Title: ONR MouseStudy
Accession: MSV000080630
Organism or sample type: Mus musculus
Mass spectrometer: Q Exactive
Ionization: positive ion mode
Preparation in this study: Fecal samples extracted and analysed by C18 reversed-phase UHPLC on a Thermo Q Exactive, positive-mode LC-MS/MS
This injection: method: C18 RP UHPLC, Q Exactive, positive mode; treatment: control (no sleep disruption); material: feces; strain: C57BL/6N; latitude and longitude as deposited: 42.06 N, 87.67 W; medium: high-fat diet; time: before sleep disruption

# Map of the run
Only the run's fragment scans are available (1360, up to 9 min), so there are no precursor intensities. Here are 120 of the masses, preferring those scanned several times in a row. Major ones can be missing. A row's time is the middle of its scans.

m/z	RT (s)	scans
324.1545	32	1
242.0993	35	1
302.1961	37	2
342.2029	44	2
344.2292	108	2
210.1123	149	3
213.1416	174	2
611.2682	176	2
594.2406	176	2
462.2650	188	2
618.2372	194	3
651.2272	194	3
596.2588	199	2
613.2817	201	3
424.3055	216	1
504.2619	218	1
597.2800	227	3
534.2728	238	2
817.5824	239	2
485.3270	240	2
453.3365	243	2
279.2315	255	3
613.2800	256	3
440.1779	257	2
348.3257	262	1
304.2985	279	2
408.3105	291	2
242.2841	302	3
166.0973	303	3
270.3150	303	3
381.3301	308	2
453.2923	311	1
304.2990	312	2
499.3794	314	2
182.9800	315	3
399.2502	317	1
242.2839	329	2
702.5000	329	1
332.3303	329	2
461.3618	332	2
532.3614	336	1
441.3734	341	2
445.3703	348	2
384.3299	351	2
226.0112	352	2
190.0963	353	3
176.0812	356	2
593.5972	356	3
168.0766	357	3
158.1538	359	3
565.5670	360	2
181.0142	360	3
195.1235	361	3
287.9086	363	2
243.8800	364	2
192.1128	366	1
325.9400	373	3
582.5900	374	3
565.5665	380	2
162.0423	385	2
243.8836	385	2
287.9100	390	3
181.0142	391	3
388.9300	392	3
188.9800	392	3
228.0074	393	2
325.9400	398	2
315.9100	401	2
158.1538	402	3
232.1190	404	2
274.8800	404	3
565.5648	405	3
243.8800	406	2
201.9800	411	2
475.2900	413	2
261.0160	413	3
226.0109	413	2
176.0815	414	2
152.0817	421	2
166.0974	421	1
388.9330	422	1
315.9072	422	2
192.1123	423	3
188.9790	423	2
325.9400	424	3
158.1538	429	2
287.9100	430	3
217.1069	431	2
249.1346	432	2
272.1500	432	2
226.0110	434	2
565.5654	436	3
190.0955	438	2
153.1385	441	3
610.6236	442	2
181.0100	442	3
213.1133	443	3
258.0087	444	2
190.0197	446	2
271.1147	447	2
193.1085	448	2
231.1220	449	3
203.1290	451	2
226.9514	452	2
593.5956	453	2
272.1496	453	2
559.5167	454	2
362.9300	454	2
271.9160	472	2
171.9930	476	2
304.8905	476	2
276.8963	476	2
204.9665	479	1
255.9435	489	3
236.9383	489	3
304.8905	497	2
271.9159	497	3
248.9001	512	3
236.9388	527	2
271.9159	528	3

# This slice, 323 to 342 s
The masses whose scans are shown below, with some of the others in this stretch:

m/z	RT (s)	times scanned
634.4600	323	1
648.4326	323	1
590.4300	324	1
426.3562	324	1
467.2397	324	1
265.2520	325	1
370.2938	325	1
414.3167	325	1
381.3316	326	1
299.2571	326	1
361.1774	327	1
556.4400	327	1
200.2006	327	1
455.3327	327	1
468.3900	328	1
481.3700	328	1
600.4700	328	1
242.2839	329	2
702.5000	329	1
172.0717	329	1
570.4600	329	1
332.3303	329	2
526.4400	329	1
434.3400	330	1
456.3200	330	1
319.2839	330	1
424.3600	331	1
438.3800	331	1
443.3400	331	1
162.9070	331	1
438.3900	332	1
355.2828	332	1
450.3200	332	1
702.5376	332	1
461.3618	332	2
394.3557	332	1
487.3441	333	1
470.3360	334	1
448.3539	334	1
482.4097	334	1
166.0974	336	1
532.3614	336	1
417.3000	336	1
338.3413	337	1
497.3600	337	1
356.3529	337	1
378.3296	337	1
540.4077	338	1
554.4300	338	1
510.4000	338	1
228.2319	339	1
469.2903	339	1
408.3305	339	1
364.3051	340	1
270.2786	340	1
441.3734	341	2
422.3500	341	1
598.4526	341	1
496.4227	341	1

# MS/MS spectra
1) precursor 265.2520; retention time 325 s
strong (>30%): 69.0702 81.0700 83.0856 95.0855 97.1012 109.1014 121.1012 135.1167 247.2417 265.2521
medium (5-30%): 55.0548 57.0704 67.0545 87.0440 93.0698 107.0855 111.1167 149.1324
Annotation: The ion is C18H33O+. (p = 1.00).
Peak assignments:
- 55.0548 C4H7+
- 57.0704 C4H9+
- 67.0545 C5H7+
- 69.0702 C5H9+
- 81.0700 C6H9+
- 83.0856 C6H11+
- 93.0698 C7H9+
- 95.0855 C7H11+
- 97.1012 C7H13+
- 107.0855 C8H11+
- 109.1014 C8H13+
- 111.1167 C8H15+
- 121.1012 C9H13+
- 135.1167 C10H15+
- 149.1324 C11H17+
- 247.2417 C18H31+
- 265.2521 C18H33O+ precursor

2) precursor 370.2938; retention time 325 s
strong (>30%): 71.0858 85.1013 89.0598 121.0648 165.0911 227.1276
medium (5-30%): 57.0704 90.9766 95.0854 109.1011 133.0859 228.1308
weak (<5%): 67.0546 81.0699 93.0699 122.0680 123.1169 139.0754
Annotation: Ion C21H40NO4+, likely [M+NH4]+ of C21H36O4; structure open. (p = 0.98). Class: Phenol ethers.
Peak assignments:
- 57.0704 C4H9+
- 67.0546 C5H7+
- 71.0858 C5H11+
- 81.0699 C6H9+
- 85.1013 C6H13+
- 95.0854 C7H11+
- 109.1011 C8H13+
- 121.0648 C8H9O+
- 123.1169 C9H15+
- 139.0754 C8H11O2+
- 165.0911 C10H13O2+
- 227.1276 C12H19O4+

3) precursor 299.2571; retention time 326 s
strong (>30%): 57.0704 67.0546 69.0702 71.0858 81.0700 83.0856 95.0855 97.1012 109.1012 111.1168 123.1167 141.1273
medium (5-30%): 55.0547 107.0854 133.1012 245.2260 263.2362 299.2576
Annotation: The ion is C18H35O3+. (p = 1.00).
Peak assignments:
- 55.0547 C4H7+
- 57.0704 C4H9+
- 67.0546 C5H7+
- 69.0702 C5H9+
- 71.0858 C5H11+
- 81.0700 C6H9+
- 83.0856 C6H11+
- 95.0855 C7H11+
- 97.1012 C7H13+
- 107.0854 C8H11+
- 109.1012 C8H13+
- 111.1168 C8H15+
- 123.1167 C9H15+
- 133.1012 C10H13+
- 141.1273 C9H17O+
- 245.2260 C18H29+
- 263.2362 C18H31O+
- 299.2576 C18H35O3+ precursor

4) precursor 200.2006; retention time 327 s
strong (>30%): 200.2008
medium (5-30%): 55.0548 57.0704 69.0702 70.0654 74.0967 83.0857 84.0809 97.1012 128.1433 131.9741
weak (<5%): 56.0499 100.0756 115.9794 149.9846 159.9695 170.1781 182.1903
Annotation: Ion C12H26NO+, likely [M+H]+ of C12H25NO; structure open. (p = 0.95).
Peak assignments:
- 55.0548 C4H7+
- 56.0499 C3H6N+
- 57.0704 C4H9+
- 69.0702 C5H9+
- 70.0654 C4H8N+
- 74.0967 C4H12N+
- 83.0857 C6H11+
- 84.0809 C5H10N+
- 97.1012 C7H13+
- 100.0756 C5H10NO+
- 128.1433 C8H18N+
- 182.1903 C12H24N+
- 200.2008 C12H26NO+ precursor

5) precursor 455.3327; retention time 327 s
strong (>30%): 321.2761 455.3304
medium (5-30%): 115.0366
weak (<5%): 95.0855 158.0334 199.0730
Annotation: Ion C24H48NaO6+, likely [M+Na]+ of C24H48O6; structure open. (p = 0.93). Class: Fatty Acyls. This scan alone may not settle the call.
Peak assignments:
- 115.0366 C3H8NaO3+
- 321.2761 C19H38NaO2+
- 455.3304 C24H48NaO6+ precursor

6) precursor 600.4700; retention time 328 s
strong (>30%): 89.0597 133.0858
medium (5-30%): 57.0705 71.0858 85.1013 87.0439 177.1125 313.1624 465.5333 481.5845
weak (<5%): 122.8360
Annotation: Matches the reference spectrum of Polidocanol. Formula C30H62O10, ion [M+NH4]+, structure CCCCCCCCCCCCOCCOCCOCCOCCOCCOCCOCCOCCOCCO. Branching and double-bond position are not determined by this spectrum.
Peak assignments:
- 57.0705 C4H9+
- 71.0858 C5H11+
- 85.1013 C6H13+
- 89.0597 C4H9O2+
- 133.0858 C6H13O3+
- 177.1125 C8H17O4+

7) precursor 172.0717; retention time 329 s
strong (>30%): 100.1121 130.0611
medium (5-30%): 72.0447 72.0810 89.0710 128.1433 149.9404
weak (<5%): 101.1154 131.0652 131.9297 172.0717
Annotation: Ion C6H10N3O3+, likely [M+H]+ of C6H9N3O3; structure open. (p = 0.92).
Possible structures for C6H9N3O3 [M+H]+ (probability):
- 1-[2-(nitromethylidene)imidazolidin-1-yl]ethanone, CC(=O)N1CCNC1=C[N+](=O)[O-] 11%
- not listed 89%
Peak assignments:
- 72.0447 C3H6NO+
- 72.0810 C4H10N+
- 89.0710 C3H9N2O+
- 130.0611 C4H8N3O2+
- 172.0717 C6H10N3O3+ precursor

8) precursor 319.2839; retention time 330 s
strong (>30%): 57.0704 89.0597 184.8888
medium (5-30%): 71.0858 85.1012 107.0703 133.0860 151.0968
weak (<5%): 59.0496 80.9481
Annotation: Neutral formula C18H38O4 ([M+H]+); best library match Triethylene Glycol Monododecyl Ether, SMILES CCCCCCCCCCCCOCCOCCOCCO. Chain, branch and double-bond positions are not determined.
Peak assignments:
- 57.0704 C4H9+
- 71.0858 C5H11+
- 85.1012 C6H13+
- 107.0703 C4H11O3+
- 151.0968 C6H15O4+

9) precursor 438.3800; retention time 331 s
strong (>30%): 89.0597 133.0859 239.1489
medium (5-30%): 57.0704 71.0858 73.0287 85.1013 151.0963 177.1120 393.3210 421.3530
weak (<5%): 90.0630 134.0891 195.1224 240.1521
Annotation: Ion C23H52NO6+, likely [M+NH4]+ of C23H48O6; structure open. (p = 0.97).
Peak assignments:
- 57.0704 C4H9+
- 71.0858 C5H11+
- 73.0287 C3H5O2+
- 85.1013 C6H13+
- 151.0963 C6H15O4+
- 195.1224 C8H19O5+
- 239.1489 C10H23O6+
- 393.3210 C21H45O6+
- 421.3530 C23H49O6+

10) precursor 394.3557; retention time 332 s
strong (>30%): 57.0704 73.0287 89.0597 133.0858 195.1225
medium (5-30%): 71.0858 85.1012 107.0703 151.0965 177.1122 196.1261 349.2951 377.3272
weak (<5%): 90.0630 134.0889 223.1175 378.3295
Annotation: Ion C21H48NO5+, likely [M+NH4]+ of C21H44O5; structure open. (p = 0.99). Class: Organooxygen compounds.
Peak assignments:
- 57.0704 C4H9+
- 71.0858 C5H11+
- 73.0287 C3H5O2+
- 85.1012 C6H13+
- 107.0703 C4H11O3+
- 151.0965 C6H15O4+
- 195.1225 C8H19O5+
- 349.2951 C19H41O5+
- 377.3272 C21H45O5+

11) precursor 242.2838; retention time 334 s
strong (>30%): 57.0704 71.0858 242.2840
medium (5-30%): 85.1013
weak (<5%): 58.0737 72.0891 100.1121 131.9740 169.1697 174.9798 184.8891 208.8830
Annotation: The ion is C16H36N+. (p = 1.00).
Peak assignments:
- 57.0704 C4H9+
- 71.0858 C5H11+
- 85.1013 C6H13+
- 100.1121 C6H14N+
- 242.2840 C16H36N+ precursor

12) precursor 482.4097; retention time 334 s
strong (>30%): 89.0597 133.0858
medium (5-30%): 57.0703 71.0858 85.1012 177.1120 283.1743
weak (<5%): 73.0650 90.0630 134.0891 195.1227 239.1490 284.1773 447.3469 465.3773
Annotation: Ion C25H56NO7+, likely [M+NH4]+ of C25H52O7; structure open. (p = 0.86).
Possible structures for C25H52O7 [M+NH4]+ (probability):
- CCCCCCCCCCCCCOCCOCCOCCOCCOCCOCCO 27%
- CCCCCCCCCCCC(C)OCCOCCOCCOCCOCCOCCO (in silico) 8%
- not listed 65%
Peak assignments:
- 57.0703 C4H9+
- 71.0858 C5H11+
- 85.1012 C6H13+
- 283.1743 C12H27O7+
- 465.3773 C25H53O7+

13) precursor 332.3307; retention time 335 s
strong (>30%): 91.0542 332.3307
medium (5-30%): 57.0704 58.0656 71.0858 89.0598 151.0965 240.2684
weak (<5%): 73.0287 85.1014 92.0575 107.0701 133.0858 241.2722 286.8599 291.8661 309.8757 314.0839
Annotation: [M]+ of C23H42N: Benzyl-dimethyl-tetradecylammonium, CCCCCCCCCCCCCC[N+](C)(C)Cc1ccccc1, or an isomer much like it. (p = 0.94). Class: Benzene and substituted derivatives.
Peak assignments:
- 57.0704 C4H9+
- 58.0656 C3H8N+
- 71.0858 C5H11+
- 85.1014 C6H13+
- 91.0542 C7H7+
- 240.2684 C16H34N+
- 332.3307 C23H42N+ precursor

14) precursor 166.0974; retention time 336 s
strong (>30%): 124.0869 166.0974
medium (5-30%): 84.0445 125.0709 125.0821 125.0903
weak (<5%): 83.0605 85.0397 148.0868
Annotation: The ion is C8H12N3O+. (p = 0.99).
Peak assignments:
- 83.0605 C4H7N2+
- 84.0445 C4H6NO+
- 124.0869 C6H10N3+
- 125.0709 C6H9N2O+
- 166.0974 C8H12N3O+ precursor

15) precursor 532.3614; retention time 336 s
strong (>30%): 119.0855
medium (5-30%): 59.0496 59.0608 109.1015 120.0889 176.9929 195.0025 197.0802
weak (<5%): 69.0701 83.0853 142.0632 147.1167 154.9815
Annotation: Ion C31H50NO6+, likely [M+NH4]+ of C31H46O6; structure open. This scan alone may not settle the call. (p = 0.75).
Peak assignments:
- 59.0496 C3H7O+
- 83.0853 C6H11+
- 109.1015 C8H13+
- 119.0855 C9H11+
- 147.1167 C11H15+
- 197.0802 C10H13O4+

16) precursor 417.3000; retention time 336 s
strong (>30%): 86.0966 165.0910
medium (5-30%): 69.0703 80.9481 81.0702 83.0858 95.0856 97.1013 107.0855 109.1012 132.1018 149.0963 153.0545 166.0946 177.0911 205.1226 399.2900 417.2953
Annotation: Neutral losses: H2O to 399.2900. Low-mass fragments fit 109.1012 C8H13+, 107.0855 C8H11+, 97.1013 C7H13+, 95.0856 C7H11+, 86.0966 C5H12N+, 83.0858 C6H11+, 81.0702 C6H9+, 69.0703 C5H9+. Possible markers: 86.0966 (leucine or isoleucine immonium).

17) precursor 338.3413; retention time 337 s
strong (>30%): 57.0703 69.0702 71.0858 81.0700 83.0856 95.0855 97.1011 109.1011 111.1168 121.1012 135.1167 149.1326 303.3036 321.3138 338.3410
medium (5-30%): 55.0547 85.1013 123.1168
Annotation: The ion is C22H44NO+. (p = 1.00). Class: Fatty Acyls.
Peak assignments:
- 55.0547 C4H7+
- 57.0703 C4H9+
- 69.0702 C5H9+
- 71.0858 C5H11+
- 81.0700 C6H9+
- 83.0856 C6H11+
- 85.1013 C6H13+
- 95.0855 C7H11+
- 97.1011 C7H13+
- 109.1011 C8H13+
- 111.1168 C8H15+
- 121.1012 C9H13+
- 123.1168 C9H15+
- 135.1167 C10H15+
- 149.1326 C11H17+
- 303.3036 C22H39+
- 321.3138 C22H41O+
- 338.3410 C22H44NO+ precursor

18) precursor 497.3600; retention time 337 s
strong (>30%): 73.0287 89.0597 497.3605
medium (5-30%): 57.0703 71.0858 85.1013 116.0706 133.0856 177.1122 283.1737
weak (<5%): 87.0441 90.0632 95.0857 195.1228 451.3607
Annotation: Ion C30H50NaO4+, likely [M+Na]+ of C30H50O4; structure open. This ion alone may not settle the call. (p = 0.70).
Peak assignments:
- 57.0703 C4H9+
- 71.0858 C5H11+
- 73.0287 C3H5O2+
- 85.1013 C6H13+
- 87.0441 C4H7O2+
- 497.3605 C30H50NaO4+ precursor

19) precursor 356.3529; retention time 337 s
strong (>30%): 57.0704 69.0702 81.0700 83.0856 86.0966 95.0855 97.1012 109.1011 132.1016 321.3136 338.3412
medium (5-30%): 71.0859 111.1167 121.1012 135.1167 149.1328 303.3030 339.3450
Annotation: Ion C22H46NO2+, likely [M+H]+ of C22H45NO2; structure open. (p = 0.73).
Peak assignments:
- 57.0704 C4H9+
- 69.0702 C5H9+
- 71.0859 C5H11+
- 81.0700 C6H9+
- 83.0856 C6H11+
- 86.0966 C5H12N+
- 95.0855 C7H11+
- 97.1012 C7H13+
- 109.1011 C8H13+
- 111.1167 C8H15+
- 121.1012 C9H13+
- 132.1016 C6H14NO2+
- 135.1167 C10H15+
- 149.1328 C11H17+
- 303.3030 C22H39+
- 321.3136 C22H41O+
- 338.3412 C22H44NO+

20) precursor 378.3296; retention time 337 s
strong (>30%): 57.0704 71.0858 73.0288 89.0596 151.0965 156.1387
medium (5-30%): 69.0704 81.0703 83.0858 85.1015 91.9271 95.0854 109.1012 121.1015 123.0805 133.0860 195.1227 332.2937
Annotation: Best ion formula, uncertain: C21H45O5+. The selected precursor is its M+1 isotope peak. (p = 0.56)

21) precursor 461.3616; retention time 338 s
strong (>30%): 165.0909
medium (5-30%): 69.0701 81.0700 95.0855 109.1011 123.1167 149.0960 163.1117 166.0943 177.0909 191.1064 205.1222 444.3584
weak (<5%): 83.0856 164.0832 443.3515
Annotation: The ion is C29H49O4+. (p = 1.00). Class: Prenol lipids.
Peak assignments:
- 69.0701 C5H9+
- 81.0700 C6H9+
- 95.0855 C7H11+
- 109.1011 C8H13+
- 123.1167 C9H15+
- 149.0960 C10H13O+
- 163.1117 C11H15O+
- 165.0909 C10H13O2+
- 177.0909 C11H13O2+
- 191.1064 C12H15O2+
- 205.1222 C13H17O2+
- 443.3515 C29H47O3+

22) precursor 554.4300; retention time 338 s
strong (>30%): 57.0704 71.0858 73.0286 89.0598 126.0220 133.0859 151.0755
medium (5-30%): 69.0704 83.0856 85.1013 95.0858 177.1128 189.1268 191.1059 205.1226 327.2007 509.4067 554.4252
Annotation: Best ion formula, uncertain: C28H60NO9+. This scan alone may not settle the call. (p = 0.60).
Possible structures for C28H56O9 [M+NH4]+ (probability):
- CCCCCCCCCCCCCC(=O)OCCOCCOCCOCCOCCOCCOCCO 14%
- not listed 86%
Peak assignments:
- 57.0704 C4H9+
- 69.0704 C5H9+
- 71.0858 C5H11+
- 73.0286 C3H5O2+
- 83.0856 C6H11+
- 85.1013 C6H13+
- 89.0598 C4H9O2+
- 95.0858 C7H11+
- 133.0859 C6H13O3+
- 151.0755 C9H11O2+
- 177.1128 C8H17O4+
- 189.1268 C13H17O+
- 191.1059 C12H15O2+
- 205.1226 C13H17O2+
- 327.2007 C14H31O8+
- 509.4067 C27H57O8+
- 554.4252 C28H60NO9+ precursor

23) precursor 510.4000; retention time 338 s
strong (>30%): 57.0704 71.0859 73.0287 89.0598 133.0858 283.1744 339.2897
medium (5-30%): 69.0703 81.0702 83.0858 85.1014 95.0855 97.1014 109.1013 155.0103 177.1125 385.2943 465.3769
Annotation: Best ion formula, uncertain: C26H56NO8+. (p = 0.58).
Peak assignments:
- 57.0704 C4H9+
- 69.0703 C5H9+
- 71.0859 C5H11+
- 73.0287 C3H5O2+
- 81.0702 C6H9+
- 83.0858 C6H11+
- 85.1014 C6H13+
- 89.0598 C4H9O2+
- 95.0855 C7H11+
- 97.1014 C7H13+
- 109.1013 C8H13+
- 133.0858 C6H13O3+
- 177.1125 C8H17O4+
- 283.1744 C12H27O7+
- 465.3769 C25H53O7+

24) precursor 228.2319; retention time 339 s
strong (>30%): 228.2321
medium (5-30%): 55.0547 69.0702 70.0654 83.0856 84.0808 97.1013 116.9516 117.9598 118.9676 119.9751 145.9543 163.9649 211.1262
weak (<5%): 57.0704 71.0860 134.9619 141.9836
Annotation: Ion C14H30NO+, likely [M+H]+ of C14H29NO; structure open.

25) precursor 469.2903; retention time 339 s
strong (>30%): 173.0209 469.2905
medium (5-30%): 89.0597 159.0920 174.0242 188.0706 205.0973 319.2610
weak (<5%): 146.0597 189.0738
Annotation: Likely the lipid LPG O-16:1 (C22H45O8P, [M+H]+). This scan alone may not settle the call. (p = 0.74).
Peak assignments:
- 89.0597 C4H9O2+
- 173.0209 C3H10O6P+
- 205.0973 C9H18O3P+
- 319.2610 C21H35O2+
- 469.2905 C22H46O8P+ precursor

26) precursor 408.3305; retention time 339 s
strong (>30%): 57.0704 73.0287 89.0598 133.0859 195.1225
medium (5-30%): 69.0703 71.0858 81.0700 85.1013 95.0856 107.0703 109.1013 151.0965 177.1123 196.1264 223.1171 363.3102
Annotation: [M+NH4]+ of C21H42O6; a weak lead is 2-[2-[2-(2-dodecoxyethoxy)ethoxy]ethoxy]ethyl formate, CCCCCCCCCCCCOCCOCCOCCOCCOC=O or something close to it. (p = 0.69).
Peak assignments:
- 57.0704 C4H9+
- 69.0703 C5H9+
- 71.0858 C5H11+
- 73.0287 C3H5O2+
- 81.0700 C6H9+
- 85.1013 C6H13+
- 95.0856 C7H11+
- 107.0703 C4H11O3+
- 109.1013 C8H13+
- 151.0965 C6H15O4+
- 195.1225 C8H19O5+
- 223.1171 C9H19O6+
- 363.3102 C20H43O5+

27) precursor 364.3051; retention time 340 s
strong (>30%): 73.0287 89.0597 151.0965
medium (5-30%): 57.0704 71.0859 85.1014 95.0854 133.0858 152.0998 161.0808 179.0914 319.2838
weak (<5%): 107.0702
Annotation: Likely 2-[2-(2-dodecoxyethoxy)ethoxy]ethyl formate, CCCCCCCCCCCCOCCOCCOCCOC=O or a close isomer (C19H38O5, [M+NH4]+). (p = 0.72). Class: Carboxylic acids and derivatives.
Peak assignments:
- 57.0704 C4H9+
- 71.0859 C5H11+
- 73.0287 C3H5O2+
- 85.1014 C6H13+
- 95.0854 C7H11+
- 107.0702 C4H11O3+
- 151.0965 C6H15O4+
- 161.0808 C7H13O4+
- 179.0914 C7H15O5+
- 319.2838 C18H39O4+

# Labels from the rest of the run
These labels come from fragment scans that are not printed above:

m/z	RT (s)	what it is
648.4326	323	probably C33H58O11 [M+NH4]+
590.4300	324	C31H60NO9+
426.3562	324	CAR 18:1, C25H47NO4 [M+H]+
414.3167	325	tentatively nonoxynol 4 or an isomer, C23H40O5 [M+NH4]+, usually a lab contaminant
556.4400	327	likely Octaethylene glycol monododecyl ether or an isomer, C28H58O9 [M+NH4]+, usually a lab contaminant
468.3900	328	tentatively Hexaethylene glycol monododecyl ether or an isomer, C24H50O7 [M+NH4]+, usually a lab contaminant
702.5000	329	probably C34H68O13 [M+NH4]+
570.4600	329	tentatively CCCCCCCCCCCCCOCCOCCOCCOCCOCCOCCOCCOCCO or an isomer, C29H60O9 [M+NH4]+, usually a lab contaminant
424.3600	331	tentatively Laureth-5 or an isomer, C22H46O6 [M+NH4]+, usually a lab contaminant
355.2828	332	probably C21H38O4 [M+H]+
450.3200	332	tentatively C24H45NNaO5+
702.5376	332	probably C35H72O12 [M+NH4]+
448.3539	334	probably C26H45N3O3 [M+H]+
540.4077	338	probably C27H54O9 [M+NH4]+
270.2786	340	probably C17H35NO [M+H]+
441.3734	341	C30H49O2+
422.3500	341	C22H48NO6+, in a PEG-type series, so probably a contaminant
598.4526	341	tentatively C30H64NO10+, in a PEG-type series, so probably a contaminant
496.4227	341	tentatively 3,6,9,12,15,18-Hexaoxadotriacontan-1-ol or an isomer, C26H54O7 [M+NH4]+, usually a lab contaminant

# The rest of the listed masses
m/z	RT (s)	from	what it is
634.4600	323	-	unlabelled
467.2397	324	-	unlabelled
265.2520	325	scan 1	C18H33O+
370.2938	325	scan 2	probably C21H36O4 [M+NH4]+
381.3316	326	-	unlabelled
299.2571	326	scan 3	C18H35O3+
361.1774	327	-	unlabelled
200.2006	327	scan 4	probably C12H25NO [M+H]+
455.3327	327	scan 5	probably C24H48O6 [M+Na]+
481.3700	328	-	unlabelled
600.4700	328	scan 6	putatively Polidocanol or an isomer, C30H62O10 [M+NH4]+, usually a lab contaminant
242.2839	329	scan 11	C16H36N+
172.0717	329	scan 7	probably C6H9N3O3 [M+H]+
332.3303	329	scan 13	Benzyl-dimethyl-tetradecylammonium or an isomer, C23H42N [M]+, usually a lab contaminant
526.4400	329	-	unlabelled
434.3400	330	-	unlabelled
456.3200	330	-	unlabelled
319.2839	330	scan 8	putatively Triethylene Glycol Monododecyl Ether or an isomer, C18H38O4 [M+H]+, usually a lab contaminant
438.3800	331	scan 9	probably C23H48O6 [M+NH4]+
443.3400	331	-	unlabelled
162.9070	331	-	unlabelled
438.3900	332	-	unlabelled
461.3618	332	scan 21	C29H49O4+
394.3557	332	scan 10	probably C21H44O5 [M+NH4]+
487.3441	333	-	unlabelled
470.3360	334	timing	probably [M+Na]+ of the molecule that gives 448.3539 (C26H45N3O3)
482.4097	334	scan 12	probably C25H52O7 [M+NH4]+
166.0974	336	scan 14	C8H12N3O+
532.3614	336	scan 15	probably C31H46O6 [M+NH4]+
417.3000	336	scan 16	unlabelled
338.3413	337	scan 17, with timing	probably [M+H-H2O]+ of the molecule that gives 356.3529 (C22H45NO2)
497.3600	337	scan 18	probably C30H50O4 [M+Na]+
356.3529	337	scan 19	probably C22H45NO2 [M+H]+
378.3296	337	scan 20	perhaps an isotope peak of C21H45O5+
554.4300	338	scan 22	tentatively C28H60NO9+, in a PEG-type series, so probably a contaminant
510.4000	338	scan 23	tentatively C26H56NO8+, in a PEG-type series, so probably a contaminant
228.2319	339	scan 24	probably C14H29NO [M+H]+
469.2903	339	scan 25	likely LPG O-16:1, C22H45O8P [M+H]+
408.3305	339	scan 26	tentatively 2-[2-[2-(2-dodecoxyethoxy)ethoxy]ethoxy]ethyl formate or an isomer, C21H42O6 [M+NH4]+, usually a lab contaminant
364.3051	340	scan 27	likely 2-[2-(2-dodecoxyethoxy)ethoxy]ethyl formate or an isomer, C19H38O5 [M+NH4]+, usually a lab contaminant

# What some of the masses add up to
- At 334 s, 2 masses probably come from one molecule, C26H45N3O3: 448.3539 [M+H]+ and 470.3360 [M+Na]+.
- At 337 s, 2 masses probably come from one molecule, C22H45NO2: 356.3529 [M+H]+ and 338.3413 [M+H-H2O]+.